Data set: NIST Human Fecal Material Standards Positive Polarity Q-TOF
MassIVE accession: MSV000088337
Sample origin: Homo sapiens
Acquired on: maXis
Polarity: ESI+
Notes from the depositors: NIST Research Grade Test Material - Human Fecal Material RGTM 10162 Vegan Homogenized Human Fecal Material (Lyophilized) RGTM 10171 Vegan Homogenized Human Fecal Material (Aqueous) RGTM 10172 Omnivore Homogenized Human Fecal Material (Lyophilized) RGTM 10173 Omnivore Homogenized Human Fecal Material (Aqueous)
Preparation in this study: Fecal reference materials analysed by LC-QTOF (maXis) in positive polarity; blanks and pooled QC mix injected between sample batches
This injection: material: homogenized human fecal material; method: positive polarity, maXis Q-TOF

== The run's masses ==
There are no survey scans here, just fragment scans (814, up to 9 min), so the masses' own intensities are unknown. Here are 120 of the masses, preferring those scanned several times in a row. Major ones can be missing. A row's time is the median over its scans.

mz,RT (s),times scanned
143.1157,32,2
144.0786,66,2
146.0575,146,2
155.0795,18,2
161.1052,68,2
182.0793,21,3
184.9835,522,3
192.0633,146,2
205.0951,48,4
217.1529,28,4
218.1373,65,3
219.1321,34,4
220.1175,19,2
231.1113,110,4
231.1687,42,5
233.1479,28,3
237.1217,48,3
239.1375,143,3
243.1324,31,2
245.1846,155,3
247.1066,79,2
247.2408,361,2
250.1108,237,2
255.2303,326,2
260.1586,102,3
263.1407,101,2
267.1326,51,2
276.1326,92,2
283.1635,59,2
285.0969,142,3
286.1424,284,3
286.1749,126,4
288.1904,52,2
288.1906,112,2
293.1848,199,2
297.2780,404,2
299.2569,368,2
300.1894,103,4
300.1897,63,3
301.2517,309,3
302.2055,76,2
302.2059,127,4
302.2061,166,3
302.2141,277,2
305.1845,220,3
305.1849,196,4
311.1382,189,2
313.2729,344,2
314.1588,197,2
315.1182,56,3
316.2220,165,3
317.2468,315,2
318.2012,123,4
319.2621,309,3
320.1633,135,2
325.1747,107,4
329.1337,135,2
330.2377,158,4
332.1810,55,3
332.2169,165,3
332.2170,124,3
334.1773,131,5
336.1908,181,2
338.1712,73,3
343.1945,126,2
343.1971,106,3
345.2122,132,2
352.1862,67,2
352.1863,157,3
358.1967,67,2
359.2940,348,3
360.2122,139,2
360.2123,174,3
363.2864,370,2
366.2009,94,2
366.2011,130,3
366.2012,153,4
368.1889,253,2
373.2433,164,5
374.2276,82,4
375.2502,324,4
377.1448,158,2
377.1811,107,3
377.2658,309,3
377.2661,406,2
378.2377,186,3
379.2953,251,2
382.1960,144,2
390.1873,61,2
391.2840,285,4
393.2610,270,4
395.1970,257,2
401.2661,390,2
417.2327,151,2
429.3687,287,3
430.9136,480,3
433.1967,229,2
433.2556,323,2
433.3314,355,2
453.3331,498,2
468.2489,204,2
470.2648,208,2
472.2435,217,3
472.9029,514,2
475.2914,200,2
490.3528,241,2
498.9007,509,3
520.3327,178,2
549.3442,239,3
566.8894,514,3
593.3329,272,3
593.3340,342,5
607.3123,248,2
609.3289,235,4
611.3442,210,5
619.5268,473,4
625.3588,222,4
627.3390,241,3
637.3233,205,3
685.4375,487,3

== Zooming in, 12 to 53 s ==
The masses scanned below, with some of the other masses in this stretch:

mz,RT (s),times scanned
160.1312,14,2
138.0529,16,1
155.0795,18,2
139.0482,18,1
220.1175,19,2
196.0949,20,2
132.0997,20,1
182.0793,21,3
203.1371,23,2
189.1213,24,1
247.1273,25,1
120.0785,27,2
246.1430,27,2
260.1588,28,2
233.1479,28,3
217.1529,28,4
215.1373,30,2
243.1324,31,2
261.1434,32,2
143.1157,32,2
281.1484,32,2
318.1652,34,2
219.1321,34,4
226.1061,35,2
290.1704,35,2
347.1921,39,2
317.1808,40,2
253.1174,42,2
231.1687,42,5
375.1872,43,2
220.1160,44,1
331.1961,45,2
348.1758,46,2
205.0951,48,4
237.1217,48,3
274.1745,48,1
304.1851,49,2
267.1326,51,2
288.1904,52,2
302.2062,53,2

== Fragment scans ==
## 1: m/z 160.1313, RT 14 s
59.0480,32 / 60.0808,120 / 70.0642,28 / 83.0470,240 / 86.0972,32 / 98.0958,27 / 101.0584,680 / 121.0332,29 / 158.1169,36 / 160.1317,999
Peaks explained: 101.0584 C5H9O2+, 83.0470 C5H7O+, 60.0808 C3H10N+. Composition C8H18NO2+; not identified further.

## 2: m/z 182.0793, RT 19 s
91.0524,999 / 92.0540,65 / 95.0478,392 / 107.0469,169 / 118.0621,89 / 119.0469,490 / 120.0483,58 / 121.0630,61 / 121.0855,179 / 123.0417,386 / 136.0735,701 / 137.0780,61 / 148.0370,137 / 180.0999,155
Assigned ions: 136.0735 C8H10NO+, 123.0417 C7H7O2+, 119.0469 C8H7O+, 107.0469 C7H7O+, 95.0478 C6H7O+, 91.0524 C7H7+. Level 3: C9H11NO3 | [M+H]+ | Tyrosine or isomer | NC(Cc1ccc(O)cc1)C(=O)O Alternative with the same formula: 3-Hydroxyphenylalanine (NC(Cc1cccc(O)c1)C(=O)O). Class: Organic acids and derivatives > Carboxylic acids and derivatives.

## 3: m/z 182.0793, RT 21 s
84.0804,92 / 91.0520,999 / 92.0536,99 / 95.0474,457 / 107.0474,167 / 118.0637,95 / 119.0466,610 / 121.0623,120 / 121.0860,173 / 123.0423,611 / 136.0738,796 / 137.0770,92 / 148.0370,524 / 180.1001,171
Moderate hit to Tyrosine, NC(Cc1ccc(O)cc1)C(=O)O; C9H11NO3 as [M+H]+. The formula is firmer than the structure. Compound class: Organic acids and derivatives > Carboxylic acids and derivatives.

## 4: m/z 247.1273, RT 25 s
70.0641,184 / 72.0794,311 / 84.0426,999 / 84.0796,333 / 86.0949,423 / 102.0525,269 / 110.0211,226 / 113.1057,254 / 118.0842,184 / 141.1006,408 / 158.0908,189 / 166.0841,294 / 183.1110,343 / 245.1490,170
Assigned product ions: 141.1006 C7H13N2O+, 86.0949 C5H12N+, 84.0426 C4H6NO+. Ion C10H19N2O5+, likely [M+H]+ of C10H18N2O5; structure open. Class: Carboxylic acids and derivatives.

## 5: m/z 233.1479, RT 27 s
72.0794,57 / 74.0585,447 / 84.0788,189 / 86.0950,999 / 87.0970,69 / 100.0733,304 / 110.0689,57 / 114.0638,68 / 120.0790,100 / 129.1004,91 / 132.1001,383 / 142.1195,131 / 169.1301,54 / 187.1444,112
Ion C10H21N2O4+, likely [M+H]+ of C10H20N2O4; structure open. Class: Carboxylic acids and derivatives.

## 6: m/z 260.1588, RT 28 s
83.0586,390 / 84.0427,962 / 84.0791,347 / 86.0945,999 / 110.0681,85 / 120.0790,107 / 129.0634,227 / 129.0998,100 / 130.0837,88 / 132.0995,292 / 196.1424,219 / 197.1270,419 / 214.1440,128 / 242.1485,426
Ion C11H22N3O4+, likely [M+H]+ of C11H21N3O4; structure open. Class: Carboxylic acids and derivatives.
Candidates for C11H21N3O4 [M+H]+, with the chance of each:
Gln-Ile, CCC(C)C(NC(=O)C(N)CCC(N)=O)C(=O)O (0.10)
Gln-Leu, CC(C)CC(NC(=O)C(N)CCC(N)=O)C(=O)O (0.06)
none of these (0.84)

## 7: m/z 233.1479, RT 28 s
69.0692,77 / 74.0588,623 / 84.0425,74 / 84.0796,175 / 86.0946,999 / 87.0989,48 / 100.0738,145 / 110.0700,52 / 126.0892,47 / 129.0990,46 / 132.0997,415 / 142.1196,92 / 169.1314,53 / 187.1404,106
Assigned ions: 132.0997 C6H14NO2+, 86.0946 C5H12N+, 74.0588 C3H8NO+. Ion C10H21N2O4+, likely [M+H]+ of C10H20N2O4; structure open. Class: Carboxylic acids and derivatives.
Candidates for C10H20N2O4 [M+H]+, with the chance of each:
Thr-Ile, CCC(C)C(NC(=O)C(N)C(C)O)C(=O)O (0.18)
Threonylleucine, CC(C)CC(NC(=O)C(N)C(C)O)C(=O)O (0.06)
none of these (0.76)

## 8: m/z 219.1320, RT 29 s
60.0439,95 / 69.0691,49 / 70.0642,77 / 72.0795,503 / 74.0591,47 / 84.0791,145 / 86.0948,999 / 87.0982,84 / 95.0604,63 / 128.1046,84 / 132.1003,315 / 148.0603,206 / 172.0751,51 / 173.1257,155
Ion C9H19N2O4+, likely [M+H]+ of C9H18N2O4; structure open. Class: Carboxylic acids and derivatives.

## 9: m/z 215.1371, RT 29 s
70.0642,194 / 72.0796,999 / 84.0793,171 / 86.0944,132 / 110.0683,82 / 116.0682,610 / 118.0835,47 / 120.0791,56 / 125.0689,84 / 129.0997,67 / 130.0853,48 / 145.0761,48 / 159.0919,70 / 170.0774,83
Ion C10H19N2O3+, likely [M+H]+ of C10H18N2O3; structure open. Class: Carboxylic acids and derivatives.

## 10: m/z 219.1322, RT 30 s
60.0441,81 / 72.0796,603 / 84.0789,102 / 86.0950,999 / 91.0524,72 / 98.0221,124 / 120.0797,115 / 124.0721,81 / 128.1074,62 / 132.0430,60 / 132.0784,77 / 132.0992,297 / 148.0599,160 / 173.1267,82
Ion C9H19N2O4+, likely [M+H]+ of C9H18N2O4; structure open. Class: Carboxylic acids and derivatives.
Candidates for C9H18N2O4 [M+H]+, with the chance of each:
Serylleucine, CC(C)CC(NC(=O)C(N)CO)C(=O)O (0.09)
Ser-Ile, CCC(C)C(NC(=O)C(N)CO)C(=O)O (0.06)
none of these (0.85)

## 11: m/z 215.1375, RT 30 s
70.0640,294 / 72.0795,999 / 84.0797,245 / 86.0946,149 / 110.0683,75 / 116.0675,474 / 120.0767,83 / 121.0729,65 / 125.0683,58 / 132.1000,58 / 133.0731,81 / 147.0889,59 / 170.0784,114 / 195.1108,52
Assigned product ions: 86.0946 C5H12N+, 84.0797 C5H10N+, 72.0795 C4H10N+, 70.0640 C4H8N+. Ion C10H19N2O3+, likely [M+H]+ of C10H18N2O3; structure open. Class: Carboxylic acids and derivatives.

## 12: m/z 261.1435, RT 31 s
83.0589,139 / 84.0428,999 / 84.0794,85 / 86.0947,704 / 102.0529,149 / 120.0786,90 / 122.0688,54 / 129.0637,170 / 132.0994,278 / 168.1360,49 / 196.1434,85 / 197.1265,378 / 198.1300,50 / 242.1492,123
Fragments: 197.1265 C10H17N2O2+, 132.0994 C6H14NO2+, 129.0637 C5H9N2O2+, 102.0529 C4H8NO2+, 86.0947 C5H12N+, 84.0428 C4H6NO+. Ion C11H21N2O5+, likely [M+H]+ of C11H20N2O5; structure open. Class: Carboxylic acids and derivatives.
Candidates for C11H20N2O5 [M+H]+, with the chance of each:
glutamylisoleucine, CCC(C)C(NC(=O)C(N)CCC(=O)O)C(=O)O (0.43)
Glu-Leu, CC(C)CC(NC(=O)C(N)CCC(=O)O)C(=O)O (0.03)
gamma-Glu-Ile, CCC(C)C(NC(=O)CCC(N)C(=O)O)C(=O)O (0.03)
none of these (0.51)

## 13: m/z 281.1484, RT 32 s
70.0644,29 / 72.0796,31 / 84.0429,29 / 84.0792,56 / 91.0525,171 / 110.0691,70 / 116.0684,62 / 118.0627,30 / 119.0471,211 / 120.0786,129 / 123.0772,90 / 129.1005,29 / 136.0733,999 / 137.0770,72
Tentative: Tyrosyl-Valine (C14H20N2O4, [M+H]+), CC(C)C(NC(=O)C(N)Cc1ccc(O)cc1)C(=O)O, or a close isomer. Class: Organic acids and derivatives / Carboxylic acids and derivatives.

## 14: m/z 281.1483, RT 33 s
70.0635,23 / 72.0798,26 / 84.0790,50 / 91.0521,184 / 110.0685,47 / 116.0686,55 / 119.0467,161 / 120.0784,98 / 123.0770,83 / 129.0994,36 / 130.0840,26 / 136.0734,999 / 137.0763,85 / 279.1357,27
Ion C14H21N2O4+, likely [M+H]+ of C14H20N2O4; structure open. Class: Carboxylic acids and derivatives.
Candidates for C14H20N2O4 [M+H]+, with the chance of each:
CCCC(N)C(=O)NC(Cc1ccc(O)cc1)C(=O)O (0.11)
Tyrosyl-Valine, CC(C)C(NC(=O)C(N)Cc1ccc(O)cc1)C(=O)O (0.05)
CCC(CN)C(=O)NC(Cc1ccc(O)cc1)C(=O)O (0.03)
none of these (0.81)

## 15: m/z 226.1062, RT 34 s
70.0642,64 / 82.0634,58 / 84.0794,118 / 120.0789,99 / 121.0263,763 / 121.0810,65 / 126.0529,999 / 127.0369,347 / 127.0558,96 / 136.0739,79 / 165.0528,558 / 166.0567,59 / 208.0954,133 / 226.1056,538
Ion C11H16NO4+, likely [M+H]+ of C11H15NO4; structure open.

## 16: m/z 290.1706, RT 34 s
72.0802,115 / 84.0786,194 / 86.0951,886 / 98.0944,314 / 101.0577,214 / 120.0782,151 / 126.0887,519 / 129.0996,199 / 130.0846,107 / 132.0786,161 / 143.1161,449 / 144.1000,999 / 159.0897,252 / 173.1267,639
Ion C12H24N3O5+, likely [M+H]+ of C12H23N3O5; structure open.

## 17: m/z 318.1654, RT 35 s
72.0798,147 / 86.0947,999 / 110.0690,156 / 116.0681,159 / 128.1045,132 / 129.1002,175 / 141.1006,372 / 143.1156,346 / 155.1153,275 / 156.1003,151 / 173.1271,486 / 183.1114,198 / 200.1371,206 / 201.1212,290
Ion C13H24N3O6+, likely [M+H]+ of C13H23N3O6; structure open.

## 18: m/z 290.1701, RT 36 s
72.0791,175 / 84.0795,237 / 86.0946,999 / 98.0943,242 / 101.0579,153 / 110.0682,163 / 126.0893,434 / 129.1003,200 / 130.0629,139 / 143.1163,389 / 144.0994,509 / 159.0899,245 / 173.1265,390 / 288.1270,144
Assigned product ions: 144.0994 C7H14NO2+, 126.0893 C7H12NO+, 86.0946 C5H12N+. Ion C12H24N3O5+, likely [M+H]+ of C12H23N3O5; structure open.

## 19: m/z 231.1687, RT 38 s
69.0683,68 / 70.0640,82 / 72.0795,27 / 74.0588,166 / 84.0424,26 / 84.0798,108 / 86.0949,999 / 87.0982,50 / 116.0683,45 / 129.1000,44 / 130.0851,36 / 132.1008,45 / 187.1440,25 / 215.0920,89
Assigned ions: 132.1008 C6H14NO2+, 86.0949 C5H12N+, 84.0798 C5H10N+, 74.0588 C3H8NO+, 70.0640 C4H8N+, 69.0683 C5H9+. Ion C11H23N2O3+, likely [M+H]+ of C11H22N2O3; structure open. Class: Carboxylic acids and derivatives.

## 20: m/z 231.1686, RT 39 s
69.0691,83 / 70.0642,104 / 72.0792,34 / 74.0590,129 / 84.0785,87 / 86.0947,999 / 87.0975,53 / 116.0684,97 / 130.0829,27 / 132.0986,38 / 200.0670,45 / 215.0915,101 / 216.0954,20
Assigned product ions: 116.0684 C5H10NO2+, 86.0947 C5H12N+, 84.0785 C5H10N+, 74.0590 C3H8NO+, 70.0642 C4H8N+, 69.0691 C5H9+. Ion C11H23N2O3+, likely [M+H]+ of C11H22N2O3; structure open. Class: Carboxylic acids and derivatives.

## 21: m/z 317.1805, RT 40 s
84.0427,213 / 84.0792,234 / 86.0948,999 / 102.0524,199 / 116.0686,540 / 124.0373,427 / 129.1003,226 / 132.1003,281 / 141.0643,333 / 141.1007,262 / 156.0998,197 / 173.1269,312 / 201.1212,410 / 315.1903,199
Assigned ions: 201.1212 C9H17N2O3+, 173.1269 C8H17N2O2+, 141.0643 C6H9N2O2+, 124.0373 C6H6NO2+, 116.0686 C5H10NO2+, 86.0948 C5H12N+. Ion C13H25N4O5+, likely [M+H]+ of C13H24N4O5; structure open.

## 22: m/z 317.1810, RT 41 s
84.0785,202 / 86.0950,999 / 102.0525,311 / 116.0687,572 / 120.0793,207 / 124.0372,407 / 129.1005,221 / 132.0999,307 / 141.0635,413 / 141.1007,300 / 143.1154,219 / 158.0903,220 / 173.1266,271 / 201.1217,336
Ion C13H25N4O5+, likely [M+H]+ of C13H24N4O5; structure open.

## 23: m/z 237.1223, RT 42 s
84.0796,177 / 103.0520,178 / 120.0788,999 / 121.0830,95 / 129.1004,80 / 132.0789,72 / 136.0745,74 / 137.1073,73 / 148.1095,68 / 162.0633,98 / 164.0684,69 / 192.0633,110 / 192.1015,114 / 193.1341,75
Ion C12H17N2O3+, likely [M+H]+ of C12H16N2O3; structure open.

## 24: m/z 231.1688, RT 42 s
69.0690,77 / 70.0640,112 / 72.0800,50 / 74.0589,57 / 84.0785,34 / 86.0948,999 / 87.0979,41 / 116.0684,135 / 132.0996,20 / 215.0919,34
Assigned product ions: 116.0684 C5H10NO2+, 86.0948 C5H12N+, 74.0589 C3H8NO+, 72.0800 C4H10N+, 70.0640 C4H8N+, 69.0690 C5H9+. Composition C11H23N2O3+; not identified further. Class: Carboxylic acids and derivatives.

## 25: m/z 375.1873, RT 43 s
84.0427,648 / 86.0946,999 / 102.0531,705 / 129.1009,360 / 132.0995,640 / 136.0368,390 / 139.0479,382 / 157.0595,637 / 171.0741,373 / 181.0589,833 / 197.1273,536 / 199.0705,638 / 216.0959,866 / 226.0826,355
Fragment formulas: 216.0959 C8H14N3O4+, 86.0946 C5H12N+. Ion C15H27N4O7+, likely [M+H]+ of C15H26N4O7; structure open.
Candidates for C15H26N4O7 [M+H]+, with the chance of each:
Glu-Asn-Leu, CC(C)CC(NC(=O)C(CC(N)=O)NC(=O)C(N)CCC(=O)O)C(=O)O (0.08)
Asn-Glu-Ile, CCC(C)C(NC(=O)C(CCC(=O)O)NC(=O)C(N)CC(N)=O)C(=O)O (0.07)
none of these (0.85)

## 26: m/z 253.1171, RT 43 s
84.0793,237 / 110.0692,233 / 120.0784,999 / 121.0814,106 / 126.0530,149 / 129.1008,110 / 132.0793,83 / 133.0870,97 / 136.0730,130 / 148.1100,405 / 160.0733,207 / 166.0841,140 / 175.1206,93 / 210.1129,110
Ion C12H17N2O4+, likely [M+H]+ of C12H16N2O4; structure open. Class: Carboxylic acids and derivatives.

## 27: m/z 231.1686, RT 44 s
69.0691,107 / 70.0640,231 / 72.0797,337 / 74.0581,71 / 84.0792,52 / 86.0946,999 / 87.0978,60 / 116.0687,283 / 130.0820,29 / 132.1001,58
Composition C11H23N2O3+; not identified further. Class: Carboxylic acids and derivatives.

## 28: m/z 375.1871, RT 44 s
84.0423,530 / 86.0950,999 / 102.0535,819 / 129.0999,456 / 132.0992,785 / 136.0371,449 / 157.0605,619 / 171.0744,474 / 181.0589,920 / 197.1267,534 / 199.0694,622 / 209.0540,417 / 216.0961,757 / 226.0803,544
Assigned product ions: 216.0961 C8H14N3O4+, 199.0694 C8H11N2O4+, 181.0589 C8H9N2O3+, 157.0605 C6H9N2O3+, 102.0535 C4H8NO2+, 86.0950 C5H12N+. Ion C15H27N4O7+, likely [M+H]+ of C15H26N4O7; structure open.
Candidates for C15H26N4O7 [M+H]+, with the chance of each:
Glu-Asn-Leu, CC(C)CC(NC(=O)C(CC(N)=O)NC(=O)C(N)CCC(=O)O)C(=O)O (0.08)
Asn-Glu-Ile, CCC(C)C(NC(=O)C(CCC(=O)O)NC(=O)C(N)CC(N)=O)C(=O)O (0.07)
none of these (0.85)

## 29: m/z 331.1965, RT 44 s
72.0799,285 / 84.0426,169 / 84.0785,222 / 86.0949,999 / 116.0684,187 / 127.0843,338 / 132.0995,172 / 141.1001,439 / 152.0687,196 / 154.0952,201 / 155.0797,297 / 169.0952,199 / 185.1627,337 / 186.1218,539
Fragments: 186.1218 C8H16N3O2+, 86.0949 C5H12N+. Ion C14H27N4O5+, likely [M+H]+ of C14H26N4O5; structure open.

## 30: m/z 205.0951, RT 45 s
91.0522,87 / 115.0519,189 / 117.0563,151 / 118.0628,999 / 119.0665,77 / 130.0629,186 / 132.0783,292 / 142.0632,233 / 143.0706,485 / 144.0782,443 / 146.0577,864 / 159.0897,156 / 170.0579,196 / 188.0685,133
Composition C11H13N2O2+; not identified further. Class: Indoles and derivatives.

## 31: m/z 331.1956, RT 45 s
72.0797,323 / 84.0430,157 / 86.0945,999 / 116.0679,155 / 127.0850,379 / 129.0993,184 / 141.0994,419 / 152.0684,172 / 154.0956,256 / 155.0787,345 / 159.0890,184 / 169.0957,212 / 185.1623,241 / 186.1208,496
Ion C14H27N4O5+, likely [M+H]+ of C14H26N4O5; structure open.

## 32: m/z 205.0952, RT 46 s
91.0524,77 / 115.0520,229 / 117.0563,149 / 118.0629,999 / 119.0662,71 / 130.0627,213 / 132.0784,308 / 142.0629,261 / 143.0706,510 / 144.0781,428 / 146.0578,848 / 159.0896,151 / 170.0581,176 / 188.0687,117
Fragment formulas: 146.0578 C9H8NO+, 144.0781 C10H10N+, 132.0784 C9H10N+, 118.0629 C8H8N+. Level 2: Tryptophan | C11H12N2O2 | [M+H]+ | C(N)(Cc1c[nH]c2ccccc12)C(=O)O. (Organoheterocyclic compounds / Indoles and derivatives)

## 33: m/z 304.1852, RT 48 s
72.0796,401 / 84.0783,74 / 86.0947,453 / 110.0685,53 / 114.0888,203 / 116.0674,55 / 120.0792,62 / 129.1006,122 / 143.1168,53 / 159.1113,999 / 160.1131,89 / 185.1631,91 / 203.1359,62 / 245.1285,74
Assigned product ions: 159.1113 C7H15N2O2+, 114.0888 C6H12NO+, 86.0947 C5H12N+, 72.0796 C4H10N+. Ion C13H26N3O5+, likely [M+H]+ of C13H25N3O5; structure open.

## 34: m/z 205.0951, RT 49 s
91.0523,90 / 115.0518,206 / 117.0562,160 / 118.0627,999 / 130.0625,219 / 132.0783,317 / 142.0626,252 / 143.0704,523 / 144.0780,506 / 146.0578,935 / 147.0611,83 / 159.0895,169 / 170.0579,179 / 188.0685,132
Composition C11H13N2O2+; not identified further. Class: Indoles and derivatives.

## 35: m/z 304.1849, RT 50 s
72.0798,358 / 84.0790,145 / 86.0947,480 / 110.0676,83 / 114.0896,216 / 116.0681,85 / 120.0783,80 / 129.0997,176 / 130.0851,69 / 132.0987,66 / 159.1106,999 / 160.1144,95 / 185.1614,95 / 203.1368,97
Ion C13H26N3O5+, likely [M+H]+ of C13H25N3O5; structure open.

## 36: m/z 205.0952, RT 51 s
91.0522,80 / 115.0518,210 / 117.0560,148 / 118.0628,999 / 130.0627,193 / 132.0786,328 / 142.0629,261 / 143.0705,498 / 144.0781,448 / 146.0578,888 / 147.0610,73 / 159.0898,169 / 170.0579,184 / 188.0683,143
Peaks explained: 146.0578 C9H8NO+, 118.0628 C8H8N+. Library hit: Tryptophan; C11H12N2O2; [M+H]+; NC(Cc1c[nH]c2ccccc12)C(=O)O. (Organoheterocyclic compounds / Indoles and derivatives)

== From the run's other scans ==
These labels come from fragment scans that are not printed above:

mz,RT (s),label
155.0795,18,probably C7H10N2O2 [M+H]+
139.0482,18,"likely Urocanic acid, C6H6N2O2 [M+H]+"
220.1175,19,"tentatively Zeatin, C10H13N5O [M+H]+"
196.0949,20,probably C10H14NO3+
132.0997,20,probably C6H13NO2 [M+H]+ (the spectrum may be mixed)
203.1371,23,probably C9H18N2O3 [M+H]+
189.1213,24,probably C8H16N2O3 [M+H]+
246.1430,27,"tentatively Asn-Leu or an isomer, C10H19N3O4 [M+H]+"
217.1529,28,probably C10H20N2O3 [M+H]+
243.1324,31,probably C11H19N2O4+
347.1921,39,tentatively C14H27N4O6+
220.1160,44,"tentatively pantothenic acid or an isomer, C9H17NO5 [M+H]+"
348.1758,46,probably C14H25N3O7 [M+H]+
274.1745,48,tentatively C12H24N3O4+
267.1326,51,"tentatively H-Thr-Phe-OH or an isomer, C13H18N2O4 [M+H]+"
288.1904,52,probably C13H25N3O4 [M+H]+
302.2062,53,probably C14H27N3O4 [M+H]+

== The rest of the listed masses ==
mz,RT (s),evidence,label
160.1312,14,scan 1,C8H18NO2+
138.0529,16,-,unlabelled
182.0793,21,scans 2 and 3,"tentatively Tyrosine or an isomer, C9H11NO3 [M+H]+"
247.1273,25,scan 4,probably C10H18N2O5 [M+H]+
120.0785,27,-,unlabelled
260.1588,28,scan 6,probably C11H21N3O4 [M+H]+
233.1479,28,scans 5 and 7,probably C10H20N2O4 [M+H]+
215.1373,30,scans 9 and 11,probably C10H18N2O3 [M+H]+
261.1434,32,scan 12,probably C11H20N2O5 [M+H]+
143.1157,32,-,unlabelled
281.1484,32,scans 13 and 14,"tentatively Tyrosyl-Valine or an isomer, C14H20N2O4 [M+H]+"
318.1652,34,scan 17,probably C13H23N3O6 [M+H]+
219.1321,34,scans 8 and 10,probably C9H18N2O4 [M+H]+
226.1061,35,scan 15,probably C11H15NO4 [M+H]+
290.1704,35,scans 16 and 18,probably C12H23N3O5 [M+H]+
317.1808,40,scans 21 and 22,probably C13H24N4O5 [M+H]+
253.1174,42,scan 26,probably C12H16N2O4 [M+H]+
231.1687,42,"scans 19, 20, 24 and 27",probably C11H22N2O3 [M+H]+
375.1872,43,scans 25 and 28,probably C15H26N4O7 [M+H]+
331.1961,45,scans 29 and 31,probably C14H26N4O5 [M+H]+
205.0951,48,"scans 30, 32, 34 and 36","putatively Tryptophan, C11H12N2O2 [M+H]+"
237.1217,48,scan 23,probably C12H16N2O3 [M+H]+
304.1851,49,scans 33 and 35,probably C13H25N3O5 [M+H]+